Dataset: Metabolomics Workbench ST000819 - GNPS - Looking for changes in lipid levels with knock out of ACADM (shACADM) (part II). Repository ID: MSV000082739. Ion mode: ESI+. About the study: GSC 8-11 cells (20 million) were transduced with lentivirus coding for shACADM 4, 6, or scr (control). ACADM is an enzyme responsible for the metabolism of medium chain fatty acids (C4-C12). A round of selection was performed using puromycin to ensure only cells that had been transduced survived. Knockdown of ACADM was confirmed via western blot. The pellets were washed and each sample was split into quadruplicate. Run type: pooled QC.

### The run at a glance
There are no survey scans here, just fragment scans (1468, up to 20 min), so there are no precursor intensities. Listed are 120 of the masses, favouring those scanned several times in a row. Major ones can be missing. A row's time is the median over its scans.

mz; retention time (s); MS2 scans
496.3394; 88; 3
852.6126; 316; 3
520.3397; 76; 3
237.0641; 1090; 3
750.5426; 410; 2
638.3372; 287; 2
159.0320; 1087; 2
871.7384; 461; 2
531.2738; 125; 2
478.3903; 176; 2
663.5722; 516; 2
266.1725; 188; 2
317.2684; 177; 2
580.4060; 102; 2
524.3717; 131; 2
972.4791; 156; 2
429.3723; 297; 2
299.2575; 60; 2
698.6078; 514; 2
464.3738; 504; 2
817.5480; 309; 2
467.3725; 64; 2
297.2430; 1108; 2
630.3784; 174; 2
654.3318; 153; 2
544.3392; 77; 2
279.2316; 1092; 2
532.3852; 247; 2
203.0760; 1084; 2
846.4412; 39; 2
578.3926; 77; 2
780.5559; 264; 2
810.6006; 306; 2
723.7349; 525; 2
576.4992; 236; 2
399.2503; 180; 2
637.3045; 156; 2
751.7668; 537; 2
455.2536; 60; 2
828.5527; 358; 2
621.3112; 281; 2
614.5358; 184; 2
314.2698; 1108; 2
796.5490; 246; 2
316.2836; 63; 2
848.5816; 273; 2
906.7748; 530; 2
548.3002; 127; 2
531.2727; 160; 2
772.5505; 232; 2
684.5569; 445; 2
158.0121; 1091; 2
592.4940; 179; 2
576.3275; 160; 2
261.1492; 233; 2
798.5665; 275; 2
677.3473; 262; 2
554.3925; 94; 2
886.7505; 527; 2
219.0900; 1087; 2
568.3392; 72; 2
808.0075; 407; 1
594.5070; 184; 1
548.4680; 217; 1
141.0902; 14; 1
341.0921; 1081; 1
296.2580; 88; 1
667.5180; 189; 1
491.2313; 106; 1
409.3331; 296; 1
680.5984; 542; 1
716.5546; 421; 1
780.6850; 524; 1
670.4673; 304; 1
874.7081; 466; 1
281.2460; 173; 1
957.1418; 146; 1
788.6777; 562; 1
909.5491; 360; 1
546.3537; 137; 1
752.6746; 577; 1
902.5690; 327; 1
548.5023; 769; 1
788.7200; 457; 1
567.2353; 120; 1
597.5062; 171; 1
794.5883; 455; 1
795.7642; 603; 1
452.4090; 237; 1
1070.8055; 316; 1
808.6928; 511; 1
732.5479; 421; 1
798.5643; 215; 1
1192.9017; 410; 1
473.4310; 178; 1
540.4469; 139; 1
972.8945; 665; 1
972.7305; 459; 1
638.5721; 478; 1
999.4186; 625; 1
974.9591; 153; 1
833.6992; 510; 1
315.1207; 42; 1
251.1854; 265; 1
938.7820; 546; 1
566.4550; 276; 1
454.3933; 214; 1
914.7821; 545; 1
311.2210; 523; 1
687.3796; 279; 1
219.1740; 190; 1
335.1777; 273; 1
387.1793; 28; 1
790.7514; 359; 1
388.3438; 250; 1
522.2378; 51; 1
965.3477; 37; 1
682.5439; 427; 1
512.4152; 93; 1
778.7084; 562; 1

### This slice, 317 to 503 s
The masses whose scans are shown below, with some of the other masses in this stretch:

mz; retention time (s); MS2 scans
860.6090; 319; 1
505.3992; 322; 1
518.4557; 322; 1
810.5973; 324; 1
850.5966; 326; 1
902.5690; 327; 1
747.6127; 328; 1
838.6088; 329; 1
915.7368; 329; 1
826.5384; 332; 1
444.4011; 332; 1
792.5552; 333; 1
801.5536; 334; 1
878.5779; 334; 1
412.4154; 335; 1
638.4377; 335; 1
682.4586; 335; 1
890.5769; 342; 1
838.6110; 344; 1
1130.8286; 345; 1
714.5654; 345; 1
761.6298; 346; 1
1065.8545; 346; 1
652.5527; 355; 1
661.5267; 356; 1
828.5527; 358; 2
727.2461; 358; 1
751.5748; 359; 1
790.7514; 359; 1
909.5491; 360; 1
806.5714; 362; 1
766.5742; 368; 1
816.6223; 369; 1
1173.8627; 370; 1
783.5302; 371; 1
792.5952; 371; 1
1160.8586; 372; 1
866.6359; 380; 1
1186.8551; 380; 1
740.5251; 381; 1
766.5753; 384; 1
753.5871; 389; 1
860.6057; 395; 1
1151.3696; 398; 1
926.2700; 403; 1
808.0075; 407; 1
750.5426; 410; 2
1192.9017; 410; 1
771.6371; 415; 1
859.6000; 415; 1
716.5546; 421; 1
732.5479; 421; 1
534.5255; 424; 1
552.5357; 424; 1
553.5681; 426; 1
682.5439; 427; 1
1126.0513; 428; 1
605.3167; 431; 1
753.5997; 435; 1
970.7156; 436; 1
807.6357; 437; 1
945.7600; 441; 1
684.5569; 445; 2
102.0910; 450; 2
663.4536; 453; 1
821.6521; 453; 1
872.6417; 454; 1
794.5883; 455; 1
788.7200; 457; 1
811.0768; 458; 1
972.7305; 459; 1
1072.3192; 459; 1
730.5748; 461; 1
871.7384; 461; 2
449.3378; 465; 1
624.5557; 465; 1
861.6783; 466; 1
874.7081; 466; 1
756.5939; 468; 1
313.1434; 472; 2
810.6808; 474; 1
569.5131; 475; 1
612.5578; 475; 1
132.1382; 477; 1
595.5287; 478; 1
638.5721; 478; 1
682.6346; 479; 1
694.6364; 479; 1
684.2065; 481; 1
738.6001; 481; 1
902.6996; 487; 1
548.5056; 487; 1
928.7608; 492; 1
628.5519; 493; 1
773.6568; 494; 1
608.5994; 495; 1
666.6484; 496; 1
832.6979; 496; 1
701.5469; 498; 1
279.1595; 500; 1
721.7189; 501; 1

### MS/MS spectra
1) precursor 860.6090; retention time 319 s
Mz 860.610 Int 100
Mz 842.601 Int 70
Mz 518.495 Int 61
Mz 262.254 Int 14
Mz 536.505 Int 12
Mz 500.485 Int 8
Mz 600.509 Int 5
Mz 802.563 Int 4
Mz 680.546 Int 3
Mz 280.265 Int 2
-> Tentatively the lipid Hex2Cer 34:2;O2 (C46H85NO13, [M+H]+).
Annotated peaks: 860.610 = precursor; 842.601 = C46H84NO12+ loss of H2O; 680.546 = C40H74NO7+; 536.505 = C34H66NO3+; 518.495 = C34H64NO2+; 500.485 = C34H62NO+; 262.254 = C18H32N+

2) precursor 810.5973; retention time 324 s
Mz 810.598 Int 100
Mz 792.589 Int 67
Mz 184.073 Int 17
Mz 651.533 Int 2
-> Probably PC 38:4, C46H84NO8P, as [M+H]+.
Annotated peaks: 810.598 = precursor; 792.589 = C46H83NO7P+ loss of H2O; 184.073 = C5H15NO4P+

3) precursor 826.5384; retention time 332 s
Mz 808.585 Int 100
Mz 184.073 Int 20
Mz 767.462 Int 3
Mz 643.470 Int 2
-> Composition C46H78NNaO8P+; not identified further. This scan alone may not settle the call. Much of the strong signal is not assigned to this ion.

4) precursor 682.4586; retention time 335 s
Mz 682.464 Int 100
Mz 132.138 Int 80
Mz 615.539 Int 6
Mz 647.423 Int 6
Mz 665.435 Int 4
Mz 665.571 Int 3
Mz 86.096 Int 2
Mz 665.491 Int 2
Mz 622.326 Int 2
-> Small ions: 132.138 C7H18NO+. Formula candidates: C43H60N3O4+ 0.22; C48H60NO2+ 0.12.

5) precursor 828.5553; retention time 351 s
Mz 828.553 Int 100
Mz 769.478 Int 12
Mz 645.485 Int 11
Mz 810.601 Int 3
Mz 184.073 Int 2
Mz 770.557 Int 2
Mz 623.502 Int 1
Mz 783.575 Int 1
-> Ion C46H80NNaO8P+, likely [M+Na]+ of C46H80NO8P; structure open.
Annotated peaks: 828.553 = precursor; 769.478 = C43H71NaO8P+ loss of C3H9N

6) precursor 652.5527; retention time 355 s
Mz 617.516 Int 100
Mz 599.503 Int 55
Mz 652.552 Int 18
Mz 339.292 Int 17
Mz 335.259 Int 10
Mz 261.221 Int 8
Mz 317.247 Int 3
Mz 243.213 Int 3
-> Ion formula probably C39H74NO6+.
Annotated peaks: 652.552 = precursor; 617.516 = C39H69O5+ loss of H2O + NH3; 599.503 = C39H67O4+ loss of 2 H2O + NH3; 335.259 = C21H35O3+; 261.221 = C18H29O+

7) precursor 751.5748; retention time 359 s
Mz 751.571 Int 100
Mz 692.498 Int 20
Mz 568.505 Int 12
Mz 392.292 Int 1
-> Ion C41H81N2NaO6P+, likely [M+Na]+ of C41H81N2O6P; structure open.
Annotated peaks: 751.571 = precursor; 692.498 = C38H72NNaO6P+ loss of C3H9N

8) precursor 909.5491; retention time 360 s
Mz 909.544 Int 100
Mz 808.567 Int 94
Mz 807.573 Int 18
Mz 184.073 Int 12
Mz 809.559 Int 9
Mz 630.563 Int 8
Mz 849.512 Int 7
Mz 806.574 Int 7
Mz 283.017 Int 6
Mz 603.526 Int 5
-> Ion formula probably C47H83NaO13P+. Another ion of the same compound would help confirm this.

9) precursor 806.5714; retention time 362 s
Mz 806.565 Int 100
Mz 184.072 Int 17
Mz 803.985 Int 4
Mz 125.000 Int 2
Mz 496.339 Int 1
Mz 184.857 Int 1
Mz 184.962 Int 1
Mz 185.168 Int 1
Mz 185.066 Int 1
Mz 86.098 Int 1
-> Appears at about the same time as scan 5, and the two masses fit one molecule, C46H80NO8P, as [M+Na]+ there and [M+H]+ here. phosphatidylcholine; PC 38:6; C46H80NO8P; [M+H]+. Sum composition; the individual chains are not resolved.
Annotated peaks: 806.565 = precursor; 496.339 = C24H51NO7P+; 125.000 = C2H6O4P+

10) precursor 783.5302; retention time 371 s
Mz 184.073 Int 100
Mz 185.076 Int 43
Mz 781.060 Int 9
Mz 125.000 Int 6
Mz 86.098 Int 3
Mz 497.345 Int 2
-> Probably PC 34:6;O, C42H72NO9P, as [M+NH4]+.
Annotated peaks: 184.073 = C5H15NO4P+; 125.000 = C2H6O4P+

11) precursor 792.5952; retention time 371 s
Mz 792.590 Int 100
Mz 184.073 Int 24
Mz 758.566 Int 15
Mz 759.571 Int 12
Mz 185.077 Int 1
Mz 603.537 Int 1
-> Probably PC O-38:6, C46H82NO7P, as [M+H]+. This scan alone may not settle the call.
Annotated peaks: 792.590 = precursor; 758.566 = C46H79O6P+•; 184.073 = C5H15NO4P+

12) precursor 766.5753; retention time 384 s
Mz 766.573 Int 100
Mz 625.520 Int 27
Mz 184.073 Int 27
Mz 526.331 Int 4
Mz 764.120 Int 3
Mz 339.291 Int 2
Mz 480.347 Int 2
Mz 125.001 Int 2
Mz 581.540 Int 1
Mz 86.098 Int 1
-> Lipid: PC O-36:5 (C44H80NO7P, [M+H]+).
Annotated peaks: 766.573 = precursor; 526.331 = C28H49NO6P+; 480.347 = C24H51NO6P+; 339.291 = C21H39O3+; 184.073 = C5H15NO4P+; 125.001 = C2H6O4P+

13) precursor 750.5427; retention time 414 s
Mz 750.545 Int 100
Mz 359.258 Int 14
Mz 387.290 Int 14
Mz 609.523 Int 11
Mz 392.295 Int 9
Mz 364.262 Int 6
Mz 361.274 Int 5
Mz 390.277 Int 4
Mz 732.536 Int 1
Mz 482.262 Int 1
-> Composition C43H77NO7P+; not identified further. Class: Glycerophospholipids.
Annotated peaks: 750.545 = precursor; 732.536 = C43H75NO6P+ loss of H2O; 390.277 = C20H41NO4P+; 387.290 = C25H39O3+; 364.262 = C18H39NO4P+; 361.274 = C23H37O3+; 359.258 = C23H35O3+

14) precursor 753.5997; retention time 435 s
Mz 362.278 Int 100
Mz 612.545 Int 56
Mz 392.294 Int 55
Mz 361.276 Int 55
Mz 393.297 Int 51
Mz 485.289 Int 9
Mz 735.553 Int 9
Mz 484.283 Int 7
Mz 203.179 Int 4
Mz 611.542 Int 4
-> Formula candidates: C43H81N2O8+ 0.32.

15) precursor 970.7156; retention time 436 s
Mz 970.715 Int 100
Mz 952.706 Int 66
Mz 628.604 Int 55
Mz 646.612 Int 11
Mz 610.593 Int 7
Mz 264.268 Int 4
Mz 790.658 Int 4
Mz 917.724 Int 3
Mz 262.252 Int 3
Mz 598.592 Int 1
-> Tentatively the lipid Hex2Cer 42:3;O2 (C54H99NO13, [M+H]+).
Annotated peaks: 970.715 = precursor; 952.706 = C54H98NO12+ loss of H2O; 790.658 = C48H88NO7+; 646.612 = C42H80NO3+; 628.604 = C42H78NO2+; 610.593 = C42H76NO+; 264.268 = C18H34N+

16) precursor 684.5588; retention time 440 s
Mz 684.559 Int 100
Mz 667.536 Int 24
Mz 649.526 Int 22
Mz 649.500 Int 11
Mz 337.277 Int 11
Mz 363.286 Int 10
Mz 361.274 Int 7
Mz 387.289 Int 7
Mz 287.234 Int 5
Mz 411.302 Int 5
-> Ion formula probably C43H74NO5+. This scan alone may not settle the call.

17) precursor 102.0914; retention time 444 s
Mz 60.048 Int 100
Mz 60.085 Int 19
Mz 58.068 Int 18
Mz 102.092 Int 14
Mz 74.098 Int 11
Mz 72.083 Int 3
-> Ion formula probably C5H12NO+. Much of the strong signal is not assigned to this ion.

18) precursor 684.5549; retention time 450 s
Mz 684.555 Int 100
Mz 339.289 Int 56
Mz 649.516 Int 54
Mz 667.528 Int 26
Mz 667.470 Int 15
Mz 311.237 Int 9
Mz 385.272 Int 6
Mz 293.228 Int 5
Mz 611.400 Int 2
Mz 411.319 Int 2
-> Ion formula probably C43H74NO5+. This scan alone may not settle the call.
Annotated peaks: 684.555 = precursor; 667.528 = C43H71O5+ loss of NH3; 339.289 = C21H39O3+; 311.237 = C22H31O+; 293.228 = C22H29+

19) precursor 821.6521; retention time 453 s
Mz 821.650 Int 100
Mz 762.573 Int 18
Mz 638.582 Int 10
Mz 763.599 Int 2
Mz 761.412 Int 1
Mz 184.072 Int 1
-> Composition C46H91N2NaO6P+; not identified further.

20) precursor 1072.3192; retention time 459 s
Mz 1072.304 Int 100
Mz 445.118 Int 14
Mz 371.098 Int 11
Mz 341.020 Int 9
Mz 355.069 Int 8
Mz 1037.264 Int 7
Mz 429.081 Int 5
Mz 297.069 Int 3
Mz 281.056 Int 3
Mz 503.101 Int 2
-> Likely siloxane background ion.

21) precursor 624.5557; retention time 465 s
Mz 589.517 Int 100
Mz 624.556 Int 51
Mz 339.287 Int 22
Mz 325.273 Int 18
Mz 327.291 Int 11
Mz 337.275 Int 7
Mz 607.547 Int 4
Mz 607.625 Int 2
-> Ion formula probably C38H74NO5+.
Annotated peaks: 624.556 = precursor; 589.517 = C38H69O4+ loss of H2O + NH3; 337.275 = C21H37O3+; 327.291 = C20H39O3+

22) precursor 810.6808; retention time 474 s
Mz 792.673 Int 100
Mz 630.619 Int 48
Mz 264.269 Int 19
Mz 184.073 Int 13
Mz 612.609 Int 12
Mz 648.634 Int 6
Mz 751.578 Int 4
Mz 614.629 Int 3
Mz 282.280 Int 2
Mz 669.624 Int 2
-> Tentatively the lipid HexCer 42:2;O2 (C48H91NO8, [M+H]+).
Annotated peaks: 792.673 = C48H90NO7+ loss of H2O; 648.634 = C42H82NO3+; 630.619 = C42H80NO2+; 612.609 = C42H78NO+; 264.269 = C18H34N+

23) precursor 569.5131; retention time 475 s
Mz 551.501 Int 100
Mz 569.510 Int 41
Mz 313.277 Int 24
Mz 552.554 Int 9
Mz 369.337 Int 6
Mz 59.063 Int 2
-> Composition C35H69O5+; not identified further. Another ion of the same compound would help confirm this.

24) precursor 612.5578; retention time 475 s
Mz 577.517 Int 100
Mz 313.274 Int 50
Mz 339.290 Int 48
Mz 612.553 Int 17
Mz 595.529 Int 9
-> diacylglycerol; DG 16:0_18:1; C37H70O5; [M+NH4]+.
Annotated peaks: 612.553 = precursor; 595.529 = C37H71O5+ loss of NH3; 577.517 = C37H69O4+ loss of H2O + NH3; 339.290 = C21H39O3+; 313.274 = C19H37O3+

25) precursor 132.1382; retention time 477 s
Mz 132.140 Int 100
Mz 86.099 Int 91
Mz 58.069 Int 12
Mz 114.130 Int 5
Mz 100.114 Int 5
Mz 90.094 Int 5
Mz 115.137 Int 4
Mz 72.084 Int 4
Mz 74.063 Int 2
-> Composition C7H18NO+; not identified further. This scan alone may not settle the call. Much of the strong signal is not assigned to this ion.

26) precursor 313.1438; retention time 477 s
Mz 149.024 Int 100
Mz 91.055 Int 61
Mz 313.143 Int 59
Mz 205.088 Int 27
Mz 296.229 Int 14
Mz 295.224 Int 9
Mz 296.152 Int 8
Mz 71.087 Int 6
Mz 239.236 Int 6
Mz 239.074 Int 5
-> Formula candidates: C19H21O4+ 0.75. The first would be C19H20O4 as [M+H]+. If C19H21O4+: fragments: 205.088 C12H13O3+, 149.024 C8H5O3+, 91.055 C7H7+.

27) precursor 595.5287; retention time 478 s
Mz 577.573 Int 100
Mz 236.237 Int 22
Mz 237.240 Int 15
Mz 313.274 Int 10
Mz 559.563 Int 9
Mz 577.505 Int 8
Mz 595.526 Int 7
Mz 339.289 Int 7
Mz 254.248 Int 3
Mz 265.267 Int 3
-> Appears at about the same time as scan 24, and together they fit one molecule, C37H70O5, as [M+NH4]+ there and [M+H]+ here. So this ion is probably C37H71O5+.

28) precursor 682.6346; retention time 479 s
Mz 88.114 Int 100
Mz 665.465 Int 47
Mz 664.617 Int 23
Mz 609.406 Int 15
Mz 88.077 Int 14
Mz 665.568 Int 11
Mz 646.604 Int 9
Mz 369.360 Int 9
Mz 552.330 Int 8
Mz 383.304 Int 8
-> Ion formula probably C42H84NO5+. This scan alone may not settle the call.

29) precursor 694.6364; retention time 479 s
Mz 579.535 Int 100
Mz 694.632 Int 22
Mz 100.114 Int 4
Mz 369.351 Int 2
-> Ion formula probably C43H84NO5+.
Annotated peaks: 694.632 = precursor; 579.535 = C37H71O4+

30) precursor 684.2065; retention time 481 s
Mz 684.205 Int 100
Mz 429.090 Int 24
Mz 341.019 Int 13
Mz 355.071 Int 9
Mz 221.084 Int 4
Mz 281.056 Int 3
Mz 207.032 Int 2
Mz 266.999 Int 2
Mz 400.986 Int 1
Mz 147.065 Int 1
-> Likely siloxane background ion.

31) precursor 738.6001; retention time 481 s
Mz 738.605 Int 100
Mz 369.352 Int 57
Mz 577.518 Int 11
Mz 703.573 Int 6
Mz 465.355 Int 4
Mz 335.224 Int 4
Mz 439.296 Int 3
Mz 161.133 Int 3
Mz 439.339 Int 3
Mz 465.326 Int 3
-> [M+NH4]+ of C47H76O5; a weak lead is CCCCCC(O)C=CC1C(O)CC(=O)C1CC=CCCCC(=O)OC1CCC2(C)C(=CCC3C2CCC2(C)C(C(C)CCCC(C)C)CCC32)C1 or something close to it.
Structure candidates for C47H76O5 [M+NH4]+, most likely first: CCCCCC(O)C=CC1C(O)CC(=O)C1CC=CCCCC(=O)OC1CCC2(C)C(=CCC3C2CCC2(C)C(C(C)CCCC(C)C)CCC32)C1, p=30%; other, p=70%
Annotated peaks: 738.605 = precursor; 577.518 = C37H69O4+; 369.352 = C27H45+; 335.224 = C20H31O4+; 161.133 = C12H17+

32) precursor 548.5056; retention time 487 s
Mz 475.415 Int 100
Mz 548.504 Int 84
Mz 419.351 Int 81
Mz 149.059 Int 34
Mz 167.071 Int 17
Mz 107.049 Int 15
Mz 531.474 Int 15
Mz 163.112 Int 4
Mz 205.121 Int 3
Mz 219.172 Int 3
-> Likely Irganox 1076, CCCCCCCCCCCCCCCCCCOC(=O)CCc1cc(C(C)(C)C)c(O)c(C(C)(C)C)c1 or a close isomer (C35H62O3, [M+NH4]+).
Structure candidates for C35H62O3 [M+NH4]+, most likely first: Irganox 1076, CCCCCCCCCCCCCCCCCCOC(=O)CCc1cc(C(C)(C)C)c(O)c(C(C)(C)C)c1, p=39%; octadecyl 3-(2,3-ditert-butyl-4-hydroxyphenyl)propanoate, CCCCCCCCCCCCCCCCCCOC(=O)CCc1ccc(O)c(C(C)(C)C)c1C(C)(C)C, p=3%; other, p=58%
Annotated peaks: 548.504 = precursor; 475.415 = C31H55O3+ loss of C4H11N; 419.351 = C27H47O3+; 167.071 = C9H11O3+; 163.112 = C11H15O+; 149.059 = C9H9O2+; 107.049 = C7H7O+

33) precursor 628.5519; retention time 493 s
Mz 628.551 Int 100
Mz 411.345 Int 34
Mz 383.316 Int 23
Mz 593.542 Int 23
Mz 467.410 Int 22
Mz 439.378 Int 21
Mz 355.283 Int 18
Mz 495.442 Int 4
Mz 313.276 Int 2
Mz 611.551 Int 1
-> Composition C37H74NO6+; not identified further. Class: Glycerolipids.
Annotated peaks: 628.551 = precursor; 495.442 = C31H59O4+; 467.410 = C29H55O4+; 439.378 = C27H51O4+; 383.316 = C23H43O4+; 355.283 = C21H39O4+; 313.276 = C19H37O3+

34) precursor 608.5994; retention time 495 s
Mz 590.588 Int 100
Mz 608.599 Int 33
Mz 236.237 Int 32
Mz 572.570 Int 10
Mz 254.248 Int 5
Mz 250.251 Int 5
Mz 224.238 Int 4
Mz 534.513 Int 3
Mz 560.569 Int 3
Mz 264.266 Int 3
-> Tentatively the lipid Cer 39:1;O2 (C39H77NO3, [M+H]+).
Annotated peaks: 608.599 = precursor; 590.588 = C39H76NO2+ loss of H2O; 254.248 = C16H32NO+; 236.237 = C16H30N+

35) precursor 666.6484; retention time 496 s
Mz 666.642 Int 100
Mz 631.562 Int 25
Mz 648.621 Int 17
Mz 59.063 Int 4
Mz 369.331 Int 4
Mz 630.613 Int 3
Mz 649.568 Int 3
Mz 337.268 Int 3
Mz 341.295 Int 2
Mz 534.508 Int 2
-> Likely inorganic or metal-containing ion.

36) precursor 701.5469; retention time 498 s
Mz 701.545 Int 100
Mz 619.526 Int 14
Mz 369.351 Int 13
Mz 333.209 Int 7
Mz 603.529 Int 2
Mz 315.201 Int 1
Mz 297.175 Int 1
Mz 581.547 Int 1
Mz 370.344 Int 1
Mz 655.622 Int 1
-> Ion formula probably C45H74NaO4+.
Annotated peaks: 701.545 = precursor; 333.209 = C20H29O4+

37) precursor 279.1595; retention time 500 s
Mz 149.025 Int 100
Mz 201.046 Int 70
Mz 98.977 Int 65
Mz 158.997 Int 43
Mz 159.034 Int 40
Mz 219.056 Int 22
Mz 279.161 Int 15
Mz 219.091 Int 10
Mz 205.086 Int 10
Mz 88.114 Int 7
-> Reads as calcium adduct ion (CaC10H27N2O4+).

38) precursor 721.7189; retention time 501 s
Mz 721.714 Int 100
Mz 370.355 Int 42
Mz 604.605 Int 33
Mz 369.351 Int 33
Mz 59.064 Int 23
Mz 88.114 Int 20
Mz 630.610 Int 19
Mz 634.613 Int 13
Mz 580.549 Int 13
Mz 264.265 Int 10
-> Formula candidates: C46H93N2O3+ 0.16.

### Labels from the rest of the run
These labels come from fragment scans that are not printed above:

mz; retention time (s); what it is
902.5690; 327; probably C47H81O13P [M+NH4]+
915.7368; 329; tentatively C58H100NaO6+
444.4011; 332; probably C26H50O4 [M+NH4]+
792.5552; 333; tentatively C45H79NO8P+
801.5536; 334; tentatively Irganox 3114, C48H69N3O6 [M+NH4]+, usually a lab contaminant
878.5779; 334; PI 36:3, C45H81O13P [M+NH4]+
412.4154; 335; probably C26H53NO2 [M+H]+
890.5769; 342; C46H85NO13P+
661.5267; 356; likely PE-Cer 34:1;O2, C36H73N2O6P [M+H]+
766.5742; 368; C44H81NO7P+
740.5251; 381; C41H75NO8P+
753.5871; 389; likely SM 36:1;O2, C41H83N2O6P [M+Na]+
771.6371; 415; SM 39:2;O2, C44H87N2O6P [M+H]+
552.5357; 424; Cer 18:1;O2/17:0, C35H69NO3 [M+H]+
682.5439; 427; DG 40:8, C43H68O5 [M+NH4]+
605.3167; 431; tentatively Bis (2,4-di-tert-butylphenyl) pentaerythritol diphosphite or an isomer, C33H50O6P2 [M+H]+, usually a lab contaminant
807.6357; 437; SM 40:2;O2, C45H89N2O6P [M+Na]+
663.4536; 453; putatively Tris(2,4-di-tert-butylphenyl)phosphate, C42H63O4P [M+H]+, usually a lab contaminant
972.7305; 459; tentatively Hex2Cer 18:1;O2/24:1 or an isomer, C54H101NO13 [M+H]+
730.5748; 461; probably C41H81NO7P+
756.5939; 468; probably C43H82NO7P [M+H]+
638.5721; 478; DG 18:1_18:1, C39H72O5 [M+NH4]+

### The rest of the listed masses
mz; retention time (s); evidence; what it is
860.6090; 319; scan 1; tentatively Hex2Cer 34:2;O2, C46H85NO13 [M+H]+
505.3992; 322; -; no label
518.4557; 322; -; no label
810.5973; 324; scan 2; likely PC 38:4, C46H84NO8P [M+H]+
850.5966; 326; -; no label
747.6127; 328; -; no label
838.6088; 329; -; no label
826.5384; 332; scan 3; probably C46H78NNaO8P+ (the spectrum may be mixed)
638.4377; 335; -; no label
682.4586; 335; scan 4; no label
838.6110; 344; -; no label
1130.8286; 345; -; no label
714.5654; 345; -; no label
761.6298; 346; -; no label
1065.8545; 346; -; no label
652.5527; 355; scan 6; tentatively C39H74NO6+
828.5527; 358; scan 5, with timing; probably [M+Na]+ of the molecule that gives 806.5714 (PC 38:6)
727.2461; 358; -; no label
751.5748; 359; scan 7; probably C41H81N2O6P [M+Na]+
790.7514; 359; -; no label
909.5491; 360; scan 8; tentatively C47H83NaO13P+
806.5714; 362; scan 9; PC 38:6, C46H80NO8P [M+H]+
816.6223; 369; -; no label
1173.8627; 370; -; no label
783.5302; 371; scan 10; likely PC 34:6;O, C42H72NO9P [M+NH4]+
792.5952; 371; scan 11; likely PC O-38:6, C46H82NO7P [M+H]+
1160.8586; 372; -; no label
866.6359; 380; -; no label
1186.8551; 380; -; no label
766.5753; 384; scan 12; PC O-36:5, C44H80NO7P [M+H]+
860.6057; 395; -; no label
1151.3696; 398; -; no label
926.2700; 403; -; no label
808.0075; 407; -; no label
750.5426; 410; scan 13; C43H77NO7P+
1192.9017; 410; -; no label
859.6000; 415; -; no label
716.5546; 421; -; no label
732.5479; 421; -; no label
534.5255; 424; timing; probably [M+H-H2O]+ of the molecule that gives 552.5357 (Cer 18:1;O2/17:0)
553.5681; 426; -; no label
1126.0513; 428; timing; probably [2M+Na]+ of the molecule that gives 552.5357 (Cer 18:1;O2/17:0)
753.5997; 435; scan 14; no label
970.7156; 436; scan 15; tentatively Hex2Cer 42:3;O2, C54H99NO13 [M+H]+
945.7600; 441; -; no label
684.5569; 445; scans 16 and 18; tentatively C43H74NO5+
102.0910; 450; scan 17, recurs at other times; tentatively C5H12NO+ (the spectrum may be mixed) (perhaps background, or a peak's tail)
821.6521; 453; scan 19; probably C46H91N2NaO6P+
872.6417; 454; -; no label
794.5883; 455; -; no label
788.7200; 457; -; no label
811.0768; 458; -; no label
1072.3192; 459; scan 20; probably a siloxane background ion
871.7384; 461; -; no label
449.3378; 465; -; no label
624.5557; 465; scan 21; tentatively C38H74NO5+
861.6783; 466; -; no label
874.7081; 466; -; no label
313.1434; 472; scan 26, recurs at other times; no label (perhaps background, or a peak's tail)
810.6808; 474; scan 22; tentatively HexCer 42:2;O2, C48H91NO8 [M+H]+
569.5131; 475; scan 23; probably C35H69O5+
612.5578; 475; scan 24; DG 16:0_18:1, C37H70O5 [M+NH4]+
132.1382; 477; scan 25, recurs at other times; probably C7H18NO+ (the spectrum may be mixed) (perhaps background, or a peak's tail)
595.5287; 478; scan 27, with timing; probably [M+H]+ of the molecule that gives 612.5578 (DG 16:0_18:1)
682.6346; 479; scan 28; tentatively C42H84NO5+
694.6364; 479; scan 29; tentatively C43H84NO5+
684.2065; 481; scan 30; probably a siloxane background ion
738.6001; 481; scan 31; tentatively CCCCCC(O)C=CC1C(O)CC(=O)C1CC=CCCCC(=O)OC1CCC2(C)C(=CCC3C2CCC2(C)C(C(C)CCCC(C)C)CCC32)C1 or an isomer, C47H76O5 [M+NH4]+
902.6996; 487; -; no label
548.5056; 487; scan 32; likely Irganox 1076 or an isomer, C35H62O3 [M+NH4]+, usually a lab contaminant
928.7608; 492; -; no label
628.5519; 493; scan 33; C37H74NO6+
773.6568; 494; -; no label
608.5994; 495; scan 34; tentatively Cer 39:1;O2, C39H77NO3 [M+H]+
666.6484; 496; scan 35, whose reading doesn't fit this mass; no label
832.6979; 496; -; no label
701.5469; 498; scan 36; tentatively C45H74NaO4+
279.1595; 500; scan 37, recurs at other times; probably a calcium adduct ion (perhaps background, or a peak's tail)
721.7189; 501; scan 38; no label

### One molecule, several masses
- At 362 s, 2 masses probably come from one molecule, PC 38:6 (C46H80NO8P): 806.5714 [M+H]+ and 828.5527 [M+Na]+.
- At 424 s, 3 masses probably come from one molecule, Cer 18:1;O2/17:0 (C35H69NO3): 552.5357 [M+H]+, 534.5255 [M+H-H2O]+ and 1126.0513 [2M+Na]+.
- At 475 s, 2 masses probably come from one molecule, DG 16:0_18:1 (C37H70O5): 612.5578 [M+NH4]+ and 595.5287 [M+H]+.